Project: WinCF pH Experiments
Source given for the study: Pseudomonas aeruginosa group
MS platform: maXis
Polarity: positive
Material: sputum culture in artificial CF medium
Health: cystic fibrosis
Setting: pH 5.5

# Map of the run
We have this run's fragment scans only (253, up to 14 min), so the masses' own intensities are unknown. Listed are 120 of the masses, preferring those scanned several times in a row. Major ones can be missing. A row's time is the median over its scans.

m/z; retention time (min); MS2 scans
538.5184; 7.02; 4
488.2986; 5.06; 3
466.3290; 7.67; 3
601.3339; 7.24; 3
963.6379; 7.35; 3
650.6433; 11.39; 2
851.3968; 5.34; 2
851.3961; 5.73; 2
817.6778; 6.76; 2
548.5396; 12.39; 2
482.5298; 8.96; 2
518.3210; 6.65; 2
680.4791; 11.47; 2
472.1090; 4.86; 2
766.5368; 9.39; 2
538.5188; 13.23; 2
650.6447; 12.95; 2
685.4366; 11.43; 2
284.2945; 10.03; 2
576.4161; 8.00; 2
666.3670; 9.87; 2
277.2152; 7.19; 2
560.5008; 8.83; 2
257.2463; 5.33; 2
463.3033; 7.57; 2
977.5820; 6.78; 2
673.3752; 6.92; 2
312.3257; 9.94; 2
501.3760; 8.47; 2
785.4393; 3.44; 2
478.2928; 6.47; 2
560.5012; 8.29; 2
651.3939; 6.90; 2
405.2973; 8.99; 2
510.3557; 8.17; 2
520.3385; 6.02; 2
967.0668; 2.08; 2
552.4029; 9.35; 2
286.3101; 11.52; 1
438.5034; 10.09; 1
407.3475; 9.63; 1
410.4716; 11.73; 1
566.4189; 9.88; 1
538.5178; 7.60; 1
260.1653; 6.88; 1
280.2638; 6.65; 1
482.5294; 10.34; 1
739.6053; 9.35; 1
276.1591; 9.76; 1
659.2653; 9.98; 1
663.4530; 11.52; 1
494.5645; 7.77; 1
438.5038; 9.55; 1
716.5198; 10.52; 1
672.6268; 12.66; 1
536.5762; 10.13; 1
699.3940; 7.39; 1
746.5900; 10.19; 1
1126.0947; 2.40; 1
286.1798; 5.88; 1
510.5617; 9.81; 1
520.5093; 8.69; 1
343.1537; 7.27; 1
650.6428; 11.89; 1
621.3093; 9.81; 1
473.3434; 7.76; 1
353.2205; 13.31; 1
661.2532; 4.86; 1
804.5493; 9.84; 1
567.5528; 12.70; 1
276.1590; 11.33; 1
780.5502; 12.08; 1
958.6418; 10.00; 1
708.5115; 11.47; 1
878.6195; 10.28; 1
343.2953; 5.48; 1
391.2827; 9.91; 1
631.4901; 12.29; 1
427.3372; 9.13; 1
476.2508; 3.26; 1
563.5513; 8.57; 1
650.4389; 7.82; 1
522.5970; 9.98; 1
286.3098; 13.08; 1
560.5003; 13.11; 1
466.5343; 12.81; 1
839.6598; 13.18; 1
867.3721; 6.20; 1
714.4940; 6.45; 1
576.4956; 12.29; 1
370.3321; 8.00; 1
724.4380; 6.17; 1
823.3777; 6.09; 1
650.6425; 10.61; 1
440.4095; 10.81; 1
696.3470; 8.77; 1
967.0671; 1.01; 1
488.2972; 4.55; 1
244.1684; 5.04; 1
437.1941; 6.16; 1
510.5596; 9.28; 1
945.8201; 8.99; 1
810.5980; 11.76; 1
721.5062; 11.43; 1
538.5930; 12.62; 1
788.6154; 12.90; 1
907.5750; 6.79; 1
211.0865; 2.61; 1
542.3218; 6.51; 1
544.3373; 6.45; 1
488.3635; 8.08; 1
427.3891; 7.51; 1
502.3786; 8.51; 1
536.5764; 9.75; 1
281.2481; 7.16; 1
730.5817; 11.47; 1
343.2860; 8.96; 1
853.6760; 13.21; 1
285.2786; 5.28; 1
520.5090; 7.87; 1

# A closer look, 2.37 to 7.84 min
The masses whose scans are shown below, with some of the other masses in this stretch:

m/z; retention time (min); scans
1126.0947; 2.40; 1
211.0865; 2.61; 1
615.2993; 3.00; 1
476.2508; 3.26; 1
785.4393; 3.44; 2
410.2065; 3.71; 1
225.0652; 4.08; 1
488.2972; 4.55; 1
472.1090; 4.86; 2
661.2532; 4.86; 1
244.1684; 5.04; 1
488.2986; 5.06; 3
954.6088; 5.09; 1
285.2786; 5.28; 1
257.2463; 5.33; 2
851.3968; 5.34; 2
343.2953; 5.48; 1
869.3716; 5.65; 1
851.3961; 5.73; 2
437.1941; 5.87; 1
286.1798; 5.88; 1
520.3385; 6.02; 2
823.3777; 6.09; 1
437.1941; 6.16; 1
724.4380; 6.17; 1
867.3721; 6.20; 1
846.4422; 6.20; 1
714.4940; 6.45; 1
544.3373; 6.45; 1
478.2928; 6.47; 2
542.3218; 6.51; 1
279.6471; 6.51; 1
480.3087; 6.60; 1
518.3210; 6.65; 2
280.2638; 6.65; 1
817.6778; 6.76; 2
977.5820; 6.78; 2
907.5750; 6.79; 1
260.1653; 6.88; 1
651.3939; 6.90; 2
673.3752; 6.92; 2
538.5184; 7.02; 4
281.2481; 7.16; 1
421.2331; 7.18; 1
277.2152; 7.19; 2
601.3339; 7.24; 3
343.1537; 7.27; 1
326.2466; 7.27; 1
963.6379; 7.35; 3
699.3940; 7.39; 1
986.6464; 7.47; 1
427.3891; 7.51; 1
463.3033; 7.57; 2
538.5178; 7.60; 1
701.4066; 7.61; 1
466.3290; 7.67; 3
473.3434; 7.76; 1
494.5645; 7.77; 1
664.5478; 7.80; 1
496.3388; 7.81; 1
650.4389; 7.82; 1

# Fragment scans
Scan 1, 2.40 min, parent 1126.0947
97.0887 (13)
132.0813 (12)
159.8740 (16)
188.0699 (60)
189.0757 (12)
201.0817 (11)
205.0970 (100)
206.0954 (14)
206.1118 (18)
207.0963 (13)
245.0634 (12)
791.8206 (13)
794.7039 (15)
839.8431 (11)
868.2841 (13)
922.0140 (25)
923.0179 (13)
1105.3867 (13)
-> Losses from the precursor: C8H13NO5 to 923.0179. Low-mass fragments fit 132.0813 C9H10N+.

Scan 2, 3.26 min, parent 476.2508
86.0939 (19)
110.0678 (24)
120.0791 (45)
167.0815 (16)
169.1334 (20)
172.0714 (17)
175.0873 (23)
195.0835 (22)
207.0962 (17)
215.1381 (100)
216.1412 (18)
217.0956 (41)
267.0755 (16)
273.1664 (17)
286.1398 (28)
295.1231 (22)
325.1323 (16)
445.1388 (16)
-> Unassigned.

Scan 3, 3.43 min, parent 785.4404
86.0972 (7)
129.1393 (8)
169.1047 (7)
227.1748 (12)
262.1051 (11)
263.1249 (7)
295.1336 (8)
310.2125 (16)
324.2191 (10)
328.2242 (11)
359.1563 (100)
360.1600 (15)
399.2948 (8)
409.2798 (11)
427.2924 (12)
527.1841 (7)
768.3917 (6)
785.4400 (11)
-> Low-mass fragments fit 129.1393 C7H17N2+, 86.0972 C5H12N+.

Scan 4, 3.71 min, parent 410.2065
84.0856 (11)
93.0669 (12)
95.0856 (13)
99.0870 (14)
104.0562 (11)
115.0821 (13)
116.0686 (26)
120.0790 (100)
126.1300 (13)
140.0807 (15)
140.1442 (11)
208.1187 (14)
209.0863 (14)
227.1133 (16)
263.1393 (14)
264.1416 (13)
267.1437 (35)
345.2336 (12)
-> Low-mass fragments fit 140.1442 C9H18N+, 95.0856 C7H11+.

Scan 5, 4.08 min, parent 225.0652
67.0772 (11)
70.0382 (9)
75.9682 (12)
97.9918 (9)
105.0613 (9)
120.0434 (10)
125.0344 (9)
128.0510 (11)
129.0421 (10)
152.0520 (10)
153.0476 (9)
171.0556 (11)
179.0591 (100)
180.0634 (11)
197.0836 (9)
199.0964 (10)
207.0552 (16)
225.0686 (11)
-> Losses from the precursor: H2O to 207.0552, CH2O2 to 179.0591. Fragment formulas: 207.0552 C13H7N2O+, 179.0591 C12H7N2+, 171.0556 C10H7N2O+, 125.0344 C5H5N2O2+, 120.0434 C7H6NO+. Tentatively phenazine-1-carboxylic acid, O=C(O)c1cccc2nc3ccccc3nc12 (C13H8N2O2, [M+H]+). Class: Diazanaphthalenes.
Chance of each structure for C13H8N2O2 [M+H]+:
- phenazine-1-carboxylic acid, O=C(O)c1cccc2nc3ccccc3nc12, p=0.62
- benzo[c]cinnoline-4-carboxylic acid, O=C(O)c1cccc2c1nnc1ccccc12, p=0.04
- phenazine-2-carboxylic acid, O=C(O)c1ccc2nc3ccccc3nc2c1, p=0.03
- not listed, p=0.31

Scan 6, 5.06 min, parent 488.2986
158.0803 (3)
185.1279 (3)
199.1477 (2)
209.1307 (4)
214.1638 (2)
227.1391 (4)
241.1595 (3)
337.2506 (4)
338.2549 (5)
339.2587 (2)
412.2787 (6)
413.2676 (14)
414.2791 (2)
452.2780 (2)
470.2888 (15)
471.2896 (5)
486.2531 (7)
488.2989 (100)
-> Losses from the precursor: H2O to 470.2888, 2 H2O to 452.2780, C2H5NO2 to 413.2676. Tentatively glycocholic acid, CC(CCC(=O)NCC(=O)O)C1CCC2C3C(O)CC4CC(O)CCC4(C)C3CC(O)C12C (C26H43NO6, [M+Na]+). Class: Steroids and steroid derivatives.
Chance of each structure for C26H43NO6 [M+Na]+:
- glycocholic acid, CC(CCC(=O)NCC(=O)O)C1CCC2C3C(O)CC4CC(O)CCC4(C)C3CC(O)C12C, p=0.61
- CC(CCC(=O)NCC(=O)O)C1CCC2C3(O)CCC4CC(O)CCC4(C)C3CC(O)C12C, p=0.07
- CC(CCC(=O)NCC(=O)O)C1CCC2C3CC(O)C4CC(O)CCC4(C)C3CC(O)C12C, p=0.05
- not listed, p=0.27

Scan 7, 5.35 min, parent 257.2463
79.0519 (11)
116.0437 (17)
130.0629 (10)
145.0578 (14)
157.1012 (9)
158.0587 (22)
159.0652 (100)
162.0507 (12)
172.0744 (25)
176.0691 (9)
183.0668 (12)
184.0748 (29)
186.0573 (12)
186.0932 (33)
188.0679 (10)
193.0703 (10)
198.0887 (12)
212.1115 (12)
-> Not annotated.

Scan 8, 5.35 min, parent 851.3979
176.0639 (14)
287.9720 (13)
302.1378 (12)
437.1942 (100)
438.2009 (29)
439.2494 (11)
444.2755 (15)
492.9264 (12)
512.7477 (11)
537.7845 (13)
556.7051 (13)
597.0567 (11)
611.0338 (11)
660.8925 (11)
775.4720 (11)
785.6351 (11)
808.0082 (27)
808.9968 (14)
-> Ion formula probably C48H60NaO12+. A better scan would help confirm this.

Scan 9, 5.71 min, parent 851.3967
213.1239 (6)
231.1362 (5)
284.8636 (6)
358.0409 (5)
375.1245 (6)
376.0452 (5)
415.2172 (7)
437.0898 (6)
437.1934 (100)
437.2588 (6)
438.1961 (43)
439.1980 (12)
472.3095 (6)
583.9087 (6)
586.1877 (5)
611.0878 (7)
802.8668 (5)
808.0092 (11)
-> Ion formula probably C48H60NaO12+. A better scan would help confirm this.

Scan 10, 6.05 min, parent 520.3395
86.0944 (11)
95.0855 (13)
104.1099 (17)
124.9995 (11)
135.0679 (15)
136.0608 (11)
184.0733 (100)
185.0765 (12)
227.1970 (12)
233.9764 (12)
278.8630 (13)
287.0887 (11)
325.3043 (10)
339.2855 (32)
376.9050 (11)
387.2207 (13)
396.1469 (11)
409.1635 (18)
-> Fragments: 136.0608 C4H10NO4+, 124.9995 C2H6O4P+, 95.0855 C7H11+. C26H51NO7P+; most likely C26H50NO7P as [M+H]+. No structure assigned.

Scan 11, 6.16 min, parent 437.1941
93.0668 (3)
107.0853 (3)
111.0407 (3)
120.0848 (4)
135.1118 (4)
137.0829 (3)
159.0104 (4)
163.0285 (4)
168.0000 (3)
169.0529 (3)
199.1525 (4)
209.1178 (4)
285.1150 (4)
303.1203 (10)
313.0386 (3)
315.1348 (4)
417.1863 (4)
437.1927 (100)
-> Ion formula probably C24H30NaO6+. A better scan would help confirm this.

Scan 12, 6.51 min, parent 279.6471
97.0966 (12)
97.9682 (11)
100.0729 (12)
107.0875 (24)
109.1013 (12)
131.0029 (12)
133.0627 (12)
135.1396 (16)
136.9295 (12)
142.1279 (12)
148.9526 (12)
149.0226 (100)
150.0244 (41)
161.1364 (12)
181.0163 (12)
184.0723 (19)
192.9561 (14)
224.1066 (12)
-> Unassigned.

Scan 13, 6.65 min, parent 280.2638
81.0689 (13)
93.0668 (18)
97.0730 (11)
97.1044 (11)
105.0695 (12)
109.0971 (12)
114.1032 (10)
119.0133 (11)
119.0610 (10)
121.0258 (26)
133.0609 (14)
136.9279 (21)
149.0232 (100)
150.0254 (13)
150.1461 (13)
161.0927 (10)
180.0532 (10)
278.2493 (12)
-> Peaks explained: 105.0695 C8H9+, 81.0689 C6H9+. Ion formula probably C18H34NO+. Much of the strong signal is not assigned to this ion.

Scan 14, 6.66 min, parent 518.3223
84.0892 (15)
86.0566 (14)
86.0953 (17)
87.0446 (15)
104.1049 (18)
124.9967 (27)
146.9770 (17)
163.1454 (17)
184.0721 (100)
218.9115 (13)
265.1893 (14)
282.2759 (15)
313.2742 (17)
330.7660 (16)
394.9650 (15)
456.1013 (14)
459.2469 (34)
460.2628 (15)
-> Losses from the precursor: C3H9N to 459.2469. The ion is C24H50NNaO7P+. A better scan would help confirm this.

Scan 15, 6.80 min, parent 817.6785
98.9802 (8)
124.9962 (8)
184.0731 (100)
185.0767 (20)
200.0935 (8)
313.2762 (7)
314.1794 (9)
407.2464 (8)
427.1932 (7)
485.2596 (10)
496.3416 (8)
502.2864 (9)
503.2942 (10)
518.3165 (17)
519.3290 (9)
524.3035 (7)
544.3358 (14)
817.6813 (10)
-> Likely the lipid PC O-38:2 (C46H90NO7P, [M+NH4]+).

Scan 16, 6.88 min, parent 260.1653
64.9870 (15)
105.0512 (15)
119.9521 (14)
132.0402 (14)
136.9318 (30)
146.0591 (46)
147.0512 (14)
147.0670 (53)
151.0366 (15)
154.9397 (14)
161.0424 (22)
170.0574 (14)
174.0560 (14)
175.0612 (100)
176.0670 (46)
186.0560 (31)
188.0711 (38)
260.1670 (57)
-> Not annotated.

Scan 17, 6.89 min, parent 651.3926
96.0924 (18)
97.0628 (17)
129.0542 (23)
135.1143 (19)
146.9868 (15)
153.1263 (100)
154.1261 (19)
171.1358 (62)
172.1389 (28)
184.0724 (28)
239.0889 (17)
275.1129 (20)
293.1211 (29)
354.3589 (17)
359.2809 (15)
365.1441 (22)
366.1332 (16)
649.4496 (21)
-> Ion formula probably C32H59O13+. A better scan would help confirm this.

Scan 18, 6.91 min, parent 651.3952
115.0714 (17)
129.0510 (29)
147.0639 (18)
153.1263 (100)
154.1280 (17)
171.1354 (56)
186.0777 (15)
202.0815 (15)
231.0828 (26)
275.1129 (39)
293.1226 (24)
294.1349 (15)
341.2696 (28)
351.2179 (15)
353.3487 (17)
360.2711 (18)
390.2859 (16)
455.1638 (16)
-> Ion formula probably C32H59O13+. A better scan would help confirm this. Much of the strong signal is not assigned to this ion.

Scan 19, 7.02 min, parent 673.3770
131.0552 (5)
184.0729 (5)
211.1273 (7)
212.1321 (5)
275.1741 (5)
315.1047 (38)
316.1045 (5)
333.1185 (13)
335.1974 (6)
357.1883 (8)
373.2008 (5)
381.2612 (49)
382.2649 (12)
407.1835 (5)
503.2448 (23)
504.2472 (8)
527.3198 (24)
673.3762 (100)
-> Losses from the precursor: C6H10O4 to 527.3198. Assigned ions: 333.1185 C14H21O9+, 315.1047 C12H20NaO8+. [M+Na]+ of C32H58O13; a weak lead is Rha-Rha-C10-C10, CCCCCCCC(CC(=O)O)OC(=O)CC(CCCCCCC)OC1OC(C)C(O)C(O)C1OC1OC(C)C(O)C(O)C1O or something close to it. Class: Fatty Acyls.

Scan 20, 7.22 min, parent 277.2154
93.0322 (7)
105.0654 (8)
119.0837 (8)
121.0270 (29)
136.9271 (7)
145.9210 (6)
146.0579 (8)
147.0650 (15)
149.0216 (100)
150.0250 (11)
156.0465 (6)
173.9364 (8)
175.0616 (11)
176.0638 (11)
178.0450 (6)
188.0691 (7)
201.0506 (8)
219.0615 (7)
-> Ion formula probably C18H29O2+. Much of the strong signal is not assigned to this ion.

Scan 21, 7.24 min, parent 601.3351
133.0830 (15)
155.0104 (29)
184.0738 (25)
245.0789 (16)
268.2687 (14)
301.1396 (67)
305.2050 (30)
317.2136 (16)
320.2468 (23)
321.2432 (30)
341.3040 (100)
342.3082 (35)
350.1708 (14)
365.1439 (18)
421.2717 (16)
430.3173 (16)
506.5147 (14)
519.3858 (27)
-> Losses from the precursor: C6H12O6 to 421.2717. Fragment formulas: 341.3040 C21H41O3+, 301.1396 C11H26O7P+. Tentatively the lipid LPI 18:0 (C27H53O12P, [M+H]+).

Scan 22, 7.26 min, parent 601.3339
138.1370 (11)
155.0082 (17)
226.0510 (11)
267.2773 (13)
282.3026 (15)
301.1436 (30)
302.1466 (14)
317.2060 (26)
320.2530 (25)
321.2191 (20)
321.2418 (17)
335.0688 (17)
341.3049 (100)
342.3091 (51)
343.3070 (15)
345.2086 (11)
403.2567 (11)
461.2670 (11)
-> Ion formula probably C27H54O12P+. A better scan would help confirm this.

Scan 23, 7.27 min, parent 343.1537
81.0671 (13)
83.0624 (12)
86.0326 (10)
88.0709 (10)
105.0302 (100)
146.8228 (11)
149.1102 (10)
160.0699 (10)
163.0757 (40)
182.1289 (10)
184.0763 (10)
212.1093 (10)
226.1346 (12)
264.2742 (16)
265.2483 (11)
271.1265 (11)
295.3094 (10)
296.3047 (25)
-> The ion is C20H23O5+. Much of the strong signal is not assigned to this ion.

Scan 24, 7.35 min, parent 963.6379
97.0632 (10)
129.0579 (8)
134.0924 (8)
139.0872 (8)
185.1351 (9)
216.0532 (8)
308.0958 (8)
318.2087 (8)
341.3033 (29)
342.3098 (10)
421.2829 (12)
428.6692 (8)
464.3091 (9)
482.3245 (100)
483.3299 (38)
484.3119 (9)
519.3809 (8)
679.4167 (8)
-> Ion formula probably C46H97N2O14P2+. A better scan would help confirm this.

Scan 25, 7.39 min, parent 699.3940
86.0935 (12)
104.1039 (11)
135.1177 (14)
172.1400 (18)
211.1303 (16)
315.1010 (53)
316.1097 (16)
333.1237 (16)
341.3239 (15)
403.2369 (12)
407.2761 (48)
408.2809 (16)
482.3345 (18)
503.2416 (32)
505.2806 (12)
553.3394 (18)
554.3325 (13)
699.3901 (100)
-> Low-mass fragments fit 135.1177 C10H15+.

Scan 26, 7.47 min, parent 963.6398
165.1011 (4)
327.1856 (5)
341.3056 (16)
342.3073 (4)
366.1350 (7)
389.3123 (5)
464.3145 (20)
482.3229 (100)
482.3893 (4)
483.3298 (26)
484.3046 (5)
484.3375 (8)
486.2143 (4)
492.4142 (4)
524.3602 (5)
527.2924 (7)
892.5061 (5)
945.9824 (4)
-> Ion formula probably C46H97N2O14P2+. A better scan would help confirm this.

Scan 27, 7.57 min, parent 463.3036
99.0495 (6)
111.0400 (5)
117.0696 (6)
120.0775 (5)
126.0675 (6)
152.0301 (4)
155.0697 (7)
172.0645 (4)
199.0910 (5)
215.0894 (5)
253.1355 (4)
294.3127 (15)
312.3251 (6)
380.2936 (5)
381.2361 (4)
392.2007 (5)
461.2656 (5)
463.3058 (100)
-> Low-mass fragments fit 117.0696 C9H9+.

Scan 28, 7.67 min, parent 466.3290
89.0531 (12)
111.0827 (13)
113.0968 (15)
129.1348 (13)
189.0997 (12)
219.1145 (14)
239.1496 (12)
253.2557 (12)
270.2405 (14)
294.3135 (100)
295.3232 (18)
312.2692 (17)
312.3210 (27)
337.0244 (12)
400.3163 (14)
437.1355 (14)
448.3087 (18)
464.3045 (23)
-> Fragment formulas: 312.2692 C22H34N+, 294.3135 C20H40N+, 113.0968 C7H13O+. Ion formula probably C23H49NO6P+.

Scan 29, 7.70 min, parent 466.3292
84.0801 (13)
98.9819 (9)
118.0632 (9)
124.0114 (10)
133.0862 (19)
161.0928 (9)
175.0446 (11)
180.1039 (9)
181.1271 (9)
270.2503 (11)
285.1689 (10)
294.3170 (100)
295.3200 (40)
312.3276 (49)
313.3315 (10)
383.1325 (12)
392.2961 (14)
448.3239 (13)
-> Fragment formulas: 312.3276 C20H42NO+, 294.3170 C20H40N+, 84.0801 C5H10N+. Tentatively the lipid LPE O-18:1 (C23H48NO6P, [M+H]+).

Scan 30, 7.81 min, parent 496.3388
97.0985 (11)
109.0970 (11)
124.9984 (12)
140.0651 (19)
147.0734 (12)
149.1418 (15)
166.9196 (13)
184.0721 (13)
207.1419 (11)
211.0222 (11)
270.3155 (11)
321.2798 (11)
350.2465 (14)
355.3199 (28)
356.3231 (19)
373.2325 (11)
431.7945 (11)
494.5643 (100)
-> Losses from the precursor: C2H8NO4P to 355.3199. Ion formula probably C24H51NO7P+. A better scan would help confirm this.

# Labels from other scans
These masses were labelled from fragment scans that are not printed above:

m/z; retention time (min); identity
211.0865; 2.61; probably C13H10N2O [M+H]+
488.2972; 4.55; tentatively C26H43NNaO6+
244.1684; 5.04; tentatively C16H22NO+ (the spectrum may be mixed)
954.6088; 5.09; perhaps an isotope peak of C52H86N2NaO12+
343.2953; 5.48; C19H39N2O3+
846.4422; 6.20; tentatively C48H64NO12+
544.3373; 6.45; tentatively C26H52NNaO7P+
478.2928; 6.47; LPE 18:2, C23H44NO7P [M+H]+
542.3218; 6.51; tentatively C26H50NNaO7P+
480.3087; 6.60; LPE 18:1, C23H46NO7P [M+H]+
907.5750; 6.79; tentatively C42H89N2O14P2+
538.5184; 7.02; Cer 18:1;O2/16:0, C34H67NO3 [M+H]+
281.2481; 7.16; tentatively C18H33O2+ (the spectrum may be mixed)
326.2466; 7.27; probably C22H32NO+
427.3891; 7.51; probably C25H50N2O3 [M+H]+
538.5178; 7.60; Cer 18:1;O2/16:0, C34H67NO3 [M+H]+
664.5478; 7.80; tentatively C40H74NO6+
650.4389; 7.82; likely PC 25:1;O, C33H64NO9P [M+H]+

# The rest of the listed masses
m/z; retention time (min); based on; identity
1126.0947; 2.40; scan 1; unassigned
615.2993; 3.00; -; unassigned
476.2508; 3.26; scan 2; unassigned
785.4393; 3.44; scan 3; unassigned
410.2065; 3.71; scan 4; unassigned
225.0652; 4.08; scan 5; tentatively phenazine-1-carboxylic acid, C13H8N2O2 [M+H]+
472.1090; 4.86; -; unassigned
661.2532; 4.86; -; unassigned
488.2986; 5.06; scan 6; tentatively glycocholic acid, C26H43NO6 [M+Na]+
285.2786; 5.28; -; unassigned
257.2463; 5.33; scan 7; unassigned
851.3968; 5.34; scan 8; tentatively C48H60NaO12+
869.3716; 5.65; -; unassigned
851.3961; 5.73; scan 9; tentatively C48H60NaO12+
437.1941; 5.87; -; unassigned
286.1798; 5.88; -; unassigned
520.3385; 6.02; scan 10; probably C26H50NO7P [M+H]+
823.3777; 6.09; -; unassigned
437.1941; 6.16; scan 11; tentatively C24H30NaO6+
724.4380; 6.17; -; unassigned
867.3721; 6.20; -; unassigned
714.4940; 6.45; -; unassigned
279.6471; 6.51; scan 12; unassigned
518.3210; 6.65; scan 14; probably C24H50NNaO7P+
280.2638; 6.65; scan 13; tentatively C18H34NO+ (the spectrum may be mixed)
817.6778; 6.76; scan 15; likely PC O-38:2, C46H90NO7P [M+NH4]+
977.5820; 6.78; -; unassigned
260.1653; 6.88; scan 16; unassigned
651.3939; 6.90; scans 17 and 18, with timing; probably [M+H]+ of the molecule that gives 673.3752 (tentatively Rha-Rha-C10-C10 or an isomer)
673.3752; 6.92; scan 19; tentatively Rha-Rha-C10-C10 or an isomer, C32H58O13 [M+Na]+
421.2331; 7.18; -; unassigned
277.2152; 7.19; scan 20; tentatively C18H29O2+ (the spectrum may be mixed)
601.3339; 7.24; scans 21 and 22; tentatively LPI 18:0, C27H53O12P [M+H]+
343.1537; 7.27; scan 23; probably C20H23O5+ (the spectrum may be mixed)
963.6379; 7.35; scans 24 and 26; tentatively C46H97N2O14P2+
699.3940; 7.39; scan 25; unassigned
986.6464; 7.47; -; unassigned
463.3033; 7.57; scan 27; unassigned
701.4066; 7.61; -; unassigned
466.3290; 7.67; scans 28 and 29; tentatively LPE O-18:1, C23H48NO6P [M+H]+
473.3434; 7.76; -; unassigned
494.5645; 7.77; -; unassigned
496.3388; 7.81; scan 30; tentatively C24H51NO7P+

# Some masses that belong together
- At 6.92 min, 2 masses probably come from one molecule, tentatively Rha-Rha-C10-C10 or an isomer (C32H58O13): 673.3752 [M+Na]+ and 651.3939 [M+H]+.